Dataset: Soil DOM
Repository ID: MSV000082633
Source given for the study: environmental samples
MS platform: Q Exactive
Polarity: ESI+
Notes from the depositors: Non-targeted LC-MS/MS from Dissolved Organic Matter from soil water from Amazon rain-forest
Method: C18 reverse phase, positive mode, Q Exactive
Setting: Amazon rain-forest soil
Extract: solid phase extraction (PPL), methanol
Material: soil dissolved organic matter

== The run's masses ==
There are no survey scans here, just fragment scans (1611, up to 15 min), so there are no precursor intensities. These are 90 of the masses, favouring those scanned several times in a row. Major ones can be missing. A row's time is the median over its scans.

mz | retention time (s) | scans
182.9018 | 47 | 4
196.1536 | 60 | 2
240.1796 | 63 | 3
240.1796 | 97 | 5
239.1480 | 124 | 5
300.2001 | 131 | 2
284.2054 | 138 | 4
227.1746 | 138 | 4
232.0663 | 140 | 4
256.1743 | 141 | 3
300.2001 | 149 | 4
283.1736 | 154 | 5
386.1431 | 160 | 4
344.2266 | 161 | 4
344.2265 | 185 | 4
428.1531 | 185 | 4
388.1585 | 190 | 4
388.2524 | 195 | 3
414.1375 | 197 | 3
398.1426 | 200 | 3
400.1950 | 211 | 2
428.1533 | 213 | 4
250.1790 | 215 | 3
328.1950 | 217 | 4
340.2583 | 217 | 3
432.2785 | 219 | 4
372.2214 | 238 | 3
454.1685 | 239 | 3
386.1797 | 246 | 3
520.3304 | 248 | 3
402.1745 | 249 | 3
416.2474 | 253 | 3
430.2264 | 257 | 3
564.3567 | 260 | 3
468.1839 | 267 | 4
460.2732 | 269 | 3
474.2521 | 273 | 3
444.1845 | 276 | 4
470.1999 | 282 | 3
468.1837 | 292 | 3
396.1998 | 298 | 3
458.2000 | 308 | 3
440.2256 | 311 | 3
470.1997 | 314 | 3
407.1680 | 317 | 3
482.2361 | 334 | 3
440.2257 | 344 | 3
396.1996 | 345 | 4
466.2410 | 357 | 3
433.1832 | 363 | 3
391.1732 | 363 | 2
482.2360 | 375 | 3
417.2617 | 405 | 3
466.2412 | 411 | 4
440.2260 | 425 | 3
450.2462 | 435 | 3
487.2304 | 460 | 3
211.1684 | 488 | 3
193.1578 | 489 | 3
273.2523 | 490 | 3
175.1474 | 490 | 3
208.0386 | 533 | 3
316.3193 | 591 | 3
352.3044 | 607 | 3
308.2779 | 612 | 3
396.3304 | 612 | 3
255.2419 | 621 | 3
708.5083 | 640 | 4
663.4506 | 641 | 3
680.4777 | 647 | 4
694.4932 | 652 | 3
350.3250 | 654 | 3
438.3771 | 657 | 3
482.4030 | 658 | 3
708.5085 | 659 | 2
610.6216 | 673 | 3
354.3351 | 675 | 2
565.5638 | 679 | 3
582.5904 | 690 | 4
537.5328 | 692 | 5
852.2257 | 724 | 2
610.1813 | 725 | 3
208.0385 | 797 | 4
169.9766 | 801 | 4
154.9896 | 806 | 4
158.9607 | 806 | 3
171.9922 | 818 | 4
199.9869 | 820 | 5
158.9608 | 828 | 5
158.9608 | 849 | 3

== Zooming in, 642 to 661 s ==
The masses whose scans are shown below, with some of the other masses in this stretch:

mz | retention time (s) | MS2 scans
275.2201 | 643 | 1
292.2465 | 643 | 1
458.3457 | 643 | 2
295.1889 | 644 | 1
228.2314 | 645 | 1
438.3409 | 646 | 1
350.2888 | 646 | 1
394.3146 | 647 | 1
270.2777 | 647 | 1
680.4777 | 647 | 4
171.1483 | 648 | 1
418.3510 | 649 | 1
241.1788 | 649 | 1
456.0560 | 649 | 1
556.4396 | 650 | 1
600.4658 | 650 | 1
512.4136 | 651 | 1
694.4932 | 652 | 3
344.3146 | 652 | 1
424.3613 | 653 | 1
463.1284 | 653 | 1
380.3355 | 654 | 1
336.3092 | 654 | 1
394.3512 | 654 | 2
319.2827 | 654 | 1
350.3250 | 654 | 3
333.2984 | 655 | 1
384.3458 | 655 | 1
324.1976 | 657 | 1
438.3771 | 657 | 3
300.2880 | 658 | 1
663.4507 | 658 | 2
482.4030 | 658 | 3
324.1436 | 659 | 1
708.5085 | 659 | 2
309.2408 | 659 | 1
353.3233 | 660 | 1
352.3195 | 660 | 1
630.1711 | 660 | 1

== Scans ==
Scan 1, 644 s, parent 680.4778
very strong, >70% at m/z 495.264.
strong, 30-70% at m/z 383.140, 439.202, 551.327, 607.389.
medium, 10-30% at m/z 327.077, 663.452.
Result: [M+NH4]+ of C42H63O4P, probably Tris(2,4-di-tert-butylphenyl)phosphate, CC(C)(C)c1ccc(OP(=O)(Oc2ccc(C(C)(C)C)cc2C(C)(C)C)Oc2ccc(C(C)(C)C)cc2C(C)(C)C)c(C(C)(C)C)c1. Confidence 0.74. Class: Organic phosphoric acids and derivatives.
Peak formulas, by exact mass:
  663.452 C42H64O4P+ (loss of NH3)
  607.389 C38H56O4P+ (loss of C4H11N)
  551.327 C34H48O4P+ (loss of C8H19N)
  495.264 C30H40O4P+ (loss of C12H27N)
  439.202 C26H32O4P+
  383.140 C22H24O4P+
  327.077 C18H16O4P+
Possible structures for C42H63O4P [M+NH4]+ (probability):
  Tris(2,4-di-tert-butylphenyl)phosphate, CC(C)(C)c1ccc(OP(=O)(Oc2ccc(C(C)(C)C)cc2C(C)(C)C)Oc2ccc(C(C)(C)C)cc2C(C)(C)C)c(C(C)(C)C)c1, p=74%
  something else, p=26%

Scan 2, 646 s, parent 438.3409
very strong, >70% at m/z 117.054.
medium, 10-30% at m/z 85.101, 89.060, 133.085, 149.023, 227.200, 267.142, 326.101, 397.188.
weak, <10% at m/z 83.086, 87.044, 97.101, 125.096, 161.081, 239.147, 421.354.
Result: C22H48NO7+; most likely C22H44O7 as [M+NH4]+. No structure assigned. Confidence 0.93.
Peak formulas, by exact mass:
  267.142 C11H23O7+ (loss of C11H25N)
  239.147 C10H23O6+ (loss of C12H25NO)
  227.200 C14H27O2+
  161.081 C7H13O4+
  133.085 C6H13O3+
  125.096 C8H13O+
  117.054 C5H9O3+
  97.101 C7H13+
  89.060 C4H9O2+
  87.044 C4H7O2+
  85.101 C6H13+
  83.086 C6H11+
Possible structures for C22H44O7 [M+NH4]+ (probability):
  CCCCCCCCCCCOCCOCCOCCOCCOCC(=O)OC (in silico), p=17%
  something else, p=83%

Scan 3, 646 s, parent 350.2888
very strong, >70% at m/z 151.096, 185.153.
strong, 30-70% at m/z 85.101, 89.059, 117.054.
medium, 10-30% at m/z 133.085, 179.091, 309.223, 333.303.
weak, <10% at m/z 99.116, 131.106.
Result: C18H40NO5+; most likely C18H36O5 as [M+NH4]+. No structure assigned. Confidence 0.79.
Peak formulas, by exact mass:
  185.153 C11H21O2+
  179.091 C7H15O5+ (loss of C11H25N)
  151.096 C6H15O4+ (loss of C12H25NO)
  131.106 C7H15O2+
  117.054 C5H9O3+
  99.116 C7H15+
  85.101 C6H13+

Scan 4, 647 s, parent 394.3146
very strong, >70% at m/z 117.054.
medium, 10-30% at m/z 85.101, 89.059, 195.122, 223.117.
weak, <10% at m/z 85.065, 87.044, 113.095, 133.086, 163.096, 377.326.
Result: C20H44NO6+; most likely C20H40O6 as [M+NH4]+. No structure assigned. Confidence 0.97.
Peak formulas, by exact mass:
  223.117 C9H19O6+ (loss of C11H25N)
  195.122 C8H19O5+ (loss of C12H25NO)
  163.096 C7H15O4+
  133.086 C6H13O3+
  117.054 C5H9O3+
  113.095 C7H13O+
  89.059 C4H9O2+
  87.044 C4H7O2+
  85.101 C6H13+
  85.065 C5H9O+
Possible structures for C20H40O6 [M+NH4]+ (probability):
  CCCCCCCCCCCOCCOCCOCCOCC(=O)OC (in silico), p=12%
  something else, p=88%

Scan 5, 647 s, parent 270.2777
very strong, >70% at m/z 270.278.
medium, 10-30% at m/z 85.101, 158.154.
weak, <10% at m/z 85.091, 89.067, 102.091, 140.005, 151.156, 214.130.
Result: The ion is C17H36NO+. Confidence 0.98.
Peak formulas, by exact mass:
  270.278 C17H36NO+ precursor
  158.154 C9H20NO+ (loss of C8H16)
  102.091 C5H12NO+ (loss of C12H24)
  85.101 C6H13+ (loss of C11H23NO)
Possible structures for C17H35NO [M+H]+ (probability):
  Capsi-amide, CC(=O)NCCCCCCCCCCCCC(C)C, p=10%
  N-dodecylpentanamide, CCCCCCCCCCCCNC(=O)CCCC, p=7%
  N-octylnonanamide, CCCCCCCCNC(=O)CCCCCCCC, p=4%
  something else, p=79%

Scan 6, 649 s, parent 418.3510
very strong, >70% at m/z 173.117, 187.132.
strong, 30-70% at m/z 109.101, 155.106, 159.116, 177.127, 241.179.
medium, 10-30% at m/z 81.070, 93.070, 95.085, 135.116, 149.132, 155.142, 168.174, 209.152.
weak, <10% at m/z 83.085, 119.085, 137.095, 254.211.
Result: Tentative composition C23H48NO5+. Confidence 0.51.
Peak formulas, by exact mass:
  209.152 C13H21O2+
  187.132 C10H19O3+
  177.127 C12H17O+
  173.117 C9H17O3+
  168.174 C11H22N+
  159.116 C12H15+
  155.142 C10H19O+
  155.106 C9H15O2+
  149.132 C11H17+
  137.095 C9H13O+
  135.116 C10H15+
  119.085 C9H11+
  109.101 C8H13+
  95.085 C7H11+
  93.070 C7H9+
  83.085 C6H11+
  81.070 C6H9+

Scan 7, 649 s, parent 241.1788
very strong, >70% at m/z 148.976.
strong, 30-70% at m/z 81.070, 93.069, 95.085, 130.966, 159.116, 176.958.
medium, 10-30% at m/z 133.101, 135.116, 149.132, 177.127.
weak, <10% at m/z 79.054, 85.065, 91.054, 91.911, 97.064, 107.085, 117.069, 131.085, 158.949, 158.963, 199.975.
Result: Tentative composition C14H25O3+. Confidence 0.68.
Peak formulas, by exact mass:
  177.127 C12H17O+
  159.116 C12H15+
  149.132 C11H17+ (loss of C3H8O3)
  135.116 C10H15+ (loss of C4H10O3)
  131.085 C10H11+
  117.069 C9H9+
  107.085 C8H11+ (loss of C6H14O3)
  97.064 C6H9O+ (loss of C8H16O2)
  95.085 C7H11+ (loss of C7H14O3)
  93.069 C7H9+ (loss of C7H16O3)
  91.054 C7H7+
  85.065 C5H9O+ (loss of C9H16O2)
  81.070 C6H9+ (loss of C8H16O3)
  79.054 C6H7+ (loss of C8H18O3)
Possible structures for C14H24O3 [M+H]+ (probability):
  ethyl 4-pentyl-1-oxaspiro[2.4]heptane-2-carboxylate, CCCCCC1CCCC12OC2C(=O)OCC, p=14%
  CCOC(=O)CC1(O)C2(C)CCCC1(C)CC2, p=3%
  CCOC1CC2CC(C3CCCCC3)OC2O1, p=3%
  something else, p=80%

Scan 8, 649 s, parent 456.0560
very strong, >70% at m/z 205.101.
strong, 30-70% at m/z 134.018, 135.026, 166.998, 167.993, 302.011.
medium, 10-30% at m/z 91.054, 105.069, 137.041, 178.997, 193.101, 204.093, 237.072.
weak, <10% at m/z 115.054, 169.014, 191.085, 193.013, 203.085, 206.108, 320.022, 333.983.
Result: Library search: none. Formula candidates: C22H18NO6S2+ 0.18. By mass alone: 115.054 C9H7+, 105.069 C8H9+, 91.054 C7H7+. Often a marker: 91.054 (benzyl or tropylium); isomers are possible.

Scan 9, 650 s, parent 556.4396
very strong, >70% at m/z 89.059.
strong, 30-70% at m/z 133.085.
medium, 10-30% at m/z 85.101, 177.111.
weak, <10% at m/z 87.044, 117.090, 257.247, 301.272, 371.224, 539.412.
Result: [M+NH4]+ of C28H58O9; a weak lead is Octaethylene glycol monododecyl ether, CCCCCCCCCCCCOCCOCCOCCOCCOCCOCCOCCOCCO or something close to it. Confidence 0.58. Class: Organooxygen compounds.
Peak formulas, by exact mass:
  539.412 C28H59O9+ (loss of NH3)
  301.272 C18H37O3+
  257.247 C16H33O2+
  177.111 C8H17O4+
  133.085 C6H13O3+
  117.090 C6H13O2+
  89.059 C4H9O2+
  87.044 C4H7O2+
  85.101 C6H13+

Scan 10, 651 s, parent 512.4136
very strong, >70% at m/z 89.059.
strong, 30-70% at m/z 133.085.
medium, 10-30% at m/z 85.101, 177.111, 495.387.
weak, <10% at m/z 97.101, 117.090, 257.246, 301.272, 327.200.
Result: [M+NH4]+ of C26H54O8; probably Dodecylheptaglycol, CCCCCCCCCCCCOCCOCCOCCOCCOCCOCCOCCO or a near isomer. Confidence 0.70. Class: Organooxygen compounds.
Peak formulas, by exact mass:
  495.387 C26H55O8+ (loss of NH3)
  327.200 C14H31O8+ (loss of C12H27N)
  257.246 C16H33O2+
  177.111 C8H17O4+
  133.085 C6H13O3+
  117.090 C6H13O2+
  97.101 C7H13+
  89.059 C4H9O2+
  85.101 C6H13+

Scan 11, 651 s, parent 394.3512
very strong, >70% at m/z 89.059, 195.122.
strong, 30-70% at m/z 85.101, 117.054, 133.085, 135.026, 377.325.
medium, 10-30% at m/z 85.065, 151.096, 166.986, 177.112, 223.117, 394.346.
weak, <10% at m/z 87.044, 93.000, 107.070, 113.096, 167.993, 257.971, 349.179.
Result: C21H48NO5+; most likely C21H44O5 as [M+NH4]+. No structure assigned. Confidence 0.91. Class: Organooxygen compounds. A better scan would help confirm this.
Peak formulas, by exact mass:
  394.346 C21H48NO5+ precursor
  377.325 C21H45O5+ (loss of NH3)
  195.122 C8H19O5+ (loss of C13H29N)
  151.096 C6H15O4+
  117.054 C5H9O3+
  113.096 C7H13O+
  107.070 C4H11O3+
  87.044 C4H7O2+
  85.101 C6H13+
  85.065 C5H9O+
Possible structures for C21H44O5 [M+NH4]+ (probability):
  2-[2-[2-(2-tridecoxyethoxy)ethoxy]ethoxy]ethanol, CCCCCCCCCCCCCOCCOCCOCCOCCO, p=12%
  2-[2-[2-(2-tridecan-7-yloxyethoxy)ethoxy]ethoxy]ethanol, CCCCCCC(CCCCCC)OCCOCCOCCOCCO, p=6%
  CCCCCCCCCCCC(C)OCCOCCOCCOCCO (in silico), p=4%
  something else, p=78%

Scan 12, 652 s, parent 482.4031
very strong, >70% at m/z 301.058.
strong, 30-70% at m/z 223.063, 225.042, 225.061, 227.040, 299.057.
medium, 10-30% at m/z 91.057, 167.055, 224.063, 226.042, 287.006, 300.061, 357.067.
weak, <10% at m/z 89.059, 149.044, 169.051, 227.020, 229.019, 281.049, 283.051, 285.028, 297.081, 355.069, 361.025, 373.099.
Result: C25H56NO7+; most likely C25H52O7 as [M+NH4]+. No structure assigned. Some main peaks are unassigned, so the spectrum may be mixed.

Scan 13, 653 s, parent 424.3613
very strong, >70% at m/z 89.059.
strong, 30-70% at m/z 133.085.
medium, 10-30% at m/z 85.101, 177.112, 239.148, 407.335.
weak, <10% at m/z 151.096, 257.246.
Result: [M+NH4]+ of C22H46O6; probably Laureth-5, CCCCCCCCCCCCOCCOCCOCCOCCOCCO or a near isomer. Confidence 0.82. Class: Organooxygen compounds.
Peak formulas, by exact mass:
  407.335 C22H47O6+ (loss of NH3)
  239.148 C10H23O6+ (loss of C12H27N)
  151.096 C6H15O4+
  85.101 C6H13+

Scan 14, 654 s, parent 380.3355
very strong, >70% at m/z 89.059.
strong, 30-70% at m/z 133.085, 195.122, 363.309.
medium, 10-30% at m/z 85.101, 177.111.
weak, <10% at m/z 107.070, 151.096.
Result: [M+NH4]+ of C20H42O5; probably 3,6,9,12-Tetraoxatetracosan-1-ol, CCCCCCCCCCCCOCCOCCOCCOCCO or a near isomer. Confidence 0.83. Class: Organooxygen compounds.
Peak formulas, by exact mass:
  363.309 C20H43O5+ (loss of NH3)
  195.122 C8H19O5+ (loss of C12H27N)
  151.096 C6H15O4+
  107.070 C4H11O3+
  85.101 C6H13+

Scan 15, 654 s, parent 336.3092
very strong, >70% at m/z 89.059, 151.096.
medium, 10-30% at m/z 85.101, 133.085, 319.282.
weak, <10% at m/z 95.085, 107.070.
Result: [M+NH4]+ of C18H38O4; probably Triethylene Glycol Monododecyl Ether, CCCCCCCCCCCCOCCOCCOCCO or a near isomer. Confidence 0.72. Class: Organooxygen compounds.
Peak formulas, by exact mass:
  319.282 C18H39O4+ (loss of NH3)
  151.096 C6H15O4+ (loss of C12H27N)
  107.070 C4H11O3+
  95.085 C7H11+
  85.101 C6H13+

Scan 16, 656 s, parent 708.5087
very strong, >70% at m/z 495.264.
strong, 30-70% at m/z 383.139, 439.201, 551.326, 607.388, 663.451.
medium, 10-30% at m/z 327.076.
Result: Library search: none. Formula candidates: C44H71NO4P+ 0.19. Neutral losses: C2H7N to 663.451.

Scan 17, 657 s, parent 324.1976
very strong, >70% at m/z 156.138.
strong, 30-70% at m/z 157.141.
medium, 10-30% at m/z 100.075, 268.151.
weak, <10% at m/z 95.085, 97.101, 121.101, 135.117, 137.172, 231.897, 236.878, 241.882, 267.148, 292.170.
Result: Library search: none. Formula: undetermined. By mass alone: 156.138 C9H18NO+, 135.117 C10H15+, 100.075 C5H10NO+.

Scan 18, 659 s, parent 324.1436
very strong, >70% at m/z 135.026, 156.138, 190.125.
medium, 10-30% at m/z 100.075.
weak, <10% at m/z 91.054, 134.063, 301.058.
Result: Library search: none. Formula candidates: C17H26NOS2+ 0.89. If right, neutral C17H25NOS2, [M+H]+. Under C17H26NOS2+: peaks explained: 190.125 C9H20NOS+, 156.138 C9H18NO+, 135.026 C8H7S+, 134.063 C5H12NOS+, 100.075 C5H10NO+, 91.054 C7H7+.

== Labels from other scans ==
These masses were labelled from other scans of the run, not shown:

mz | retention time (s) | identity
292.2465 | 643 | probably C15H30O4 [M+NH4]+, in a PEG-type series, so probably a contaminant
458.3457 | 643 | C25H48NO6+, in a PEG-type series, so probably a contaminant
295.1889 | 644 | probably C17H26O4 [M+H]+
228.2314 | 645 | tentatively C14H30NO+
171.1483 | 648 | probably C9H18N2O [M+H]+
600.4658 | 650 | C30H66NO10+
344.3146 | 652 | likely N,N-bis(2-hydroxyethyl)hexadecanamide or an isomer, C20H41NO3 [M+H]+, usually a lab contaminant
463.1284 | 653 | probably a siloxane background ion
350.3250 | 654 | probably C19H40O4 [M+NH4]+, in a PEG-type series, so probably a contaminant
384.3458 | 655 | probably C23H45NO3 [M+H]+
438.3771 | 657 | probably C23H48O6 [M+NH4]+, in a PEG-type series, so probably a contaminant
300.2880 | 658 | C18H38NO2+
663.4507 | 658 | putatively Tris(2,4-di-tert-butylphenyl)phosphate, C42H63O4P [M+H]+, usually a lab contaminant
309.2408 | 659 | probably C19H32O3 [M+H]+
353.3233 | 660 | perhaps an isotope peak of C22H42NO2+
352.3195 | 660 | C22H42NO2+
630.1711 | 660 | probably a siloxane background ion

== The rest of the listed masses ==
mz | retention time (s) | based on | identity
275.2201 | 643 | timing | probably [M+H]+ of the molecule that gives 292.2465 (C15H30O4), in a PEG-type series, so probably a contaminant
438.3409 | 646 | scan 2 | probably C22H44O7 [M+NH4]+
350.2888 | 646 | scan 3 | probably C18H36O5 [M+NH4]+
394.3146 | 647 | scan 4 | probably C20H40O6 [M+NH4]+
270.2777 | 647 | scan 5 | C17H36NO+
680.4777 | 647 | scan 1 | likely Tris(2,4-di-tert-butylphenyl)phosphate, C42H63O4P [M+NH4]+, usually a lab contaminant
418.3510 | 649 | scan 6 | tentatively C23H48NO5+
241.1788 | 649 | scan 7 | tentatively C14H25O3+
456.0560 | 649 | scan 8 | not assigned
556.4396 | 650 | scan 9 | tentatively Octaethylene glycol monododecyl ether or an isomer, C28H58O9 [M+NH4]+, usually a lab contaminant
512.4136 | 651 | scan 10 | likely Dodecylheptaglycol or an isomer, C26H54O8 [M+NH4]+, usually a lab contaminant
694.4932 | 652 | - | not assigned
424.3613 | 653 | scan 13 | likely Laureth-5 or an isomer, C22H46O6 [M+NH4]+, usually a lab contaminant
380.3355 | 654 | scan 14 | likely 3,6,9,12-Tetraoxatetracosan-1-ol or an isomer, C20H42O5 [M+NH4]+, usually a lab contaminant
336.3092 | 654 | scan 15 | likely Triethylene Glycol Monododecyl Ether or an isomer, C18H38O4 [M+NH4]+, usually a lab contaminant
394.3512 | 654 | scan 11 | probably C21H44O5 [M+NH4]+, in a PEG-type series, so probably a contaminant
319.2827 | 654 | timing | probably [M+H]+ of the molecule that gives 336.3092 (likely Triethylene Glycol Monododecyl Ether or an isomer), usually a lab contaminant
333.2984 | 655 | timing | probably [M+H]+ of the molecule that gives 350.3250 (C19H40O4), in a PEG-type series, so probably a contaminant
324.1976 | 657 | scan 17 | not assigned
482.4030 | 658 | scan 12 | probably C25H52O7 [M+NH4]+ (the spectrum may be mixed), in a PEG-type series, so probably a contaminant
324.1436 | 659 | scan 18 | not assigned
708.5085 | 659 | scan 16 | not assigned

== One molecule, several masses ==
- At 643 s, 2 masses probably come from one molecule, C15H30O4, in a PEG-type series, so probably a contaminant: 292.2465 [M+NH4]+ and 275.2201 [M+H]+.
- At 654 s, 2 masses probably come from one molecule, likely Triethylene Glycol Monododecyl Ether or an isomer (C18H38O4), usually a lab contaminant: 336.3092 [M+NH4]+ and 319.2827 [M+H]+.
- At 654 s, 2 masses probably come from one molecule, C19H40O4, in a PEG-type series, so probably a contaminant: 350.3250 [M+NH4]+ and 333.2984 [M+H]+.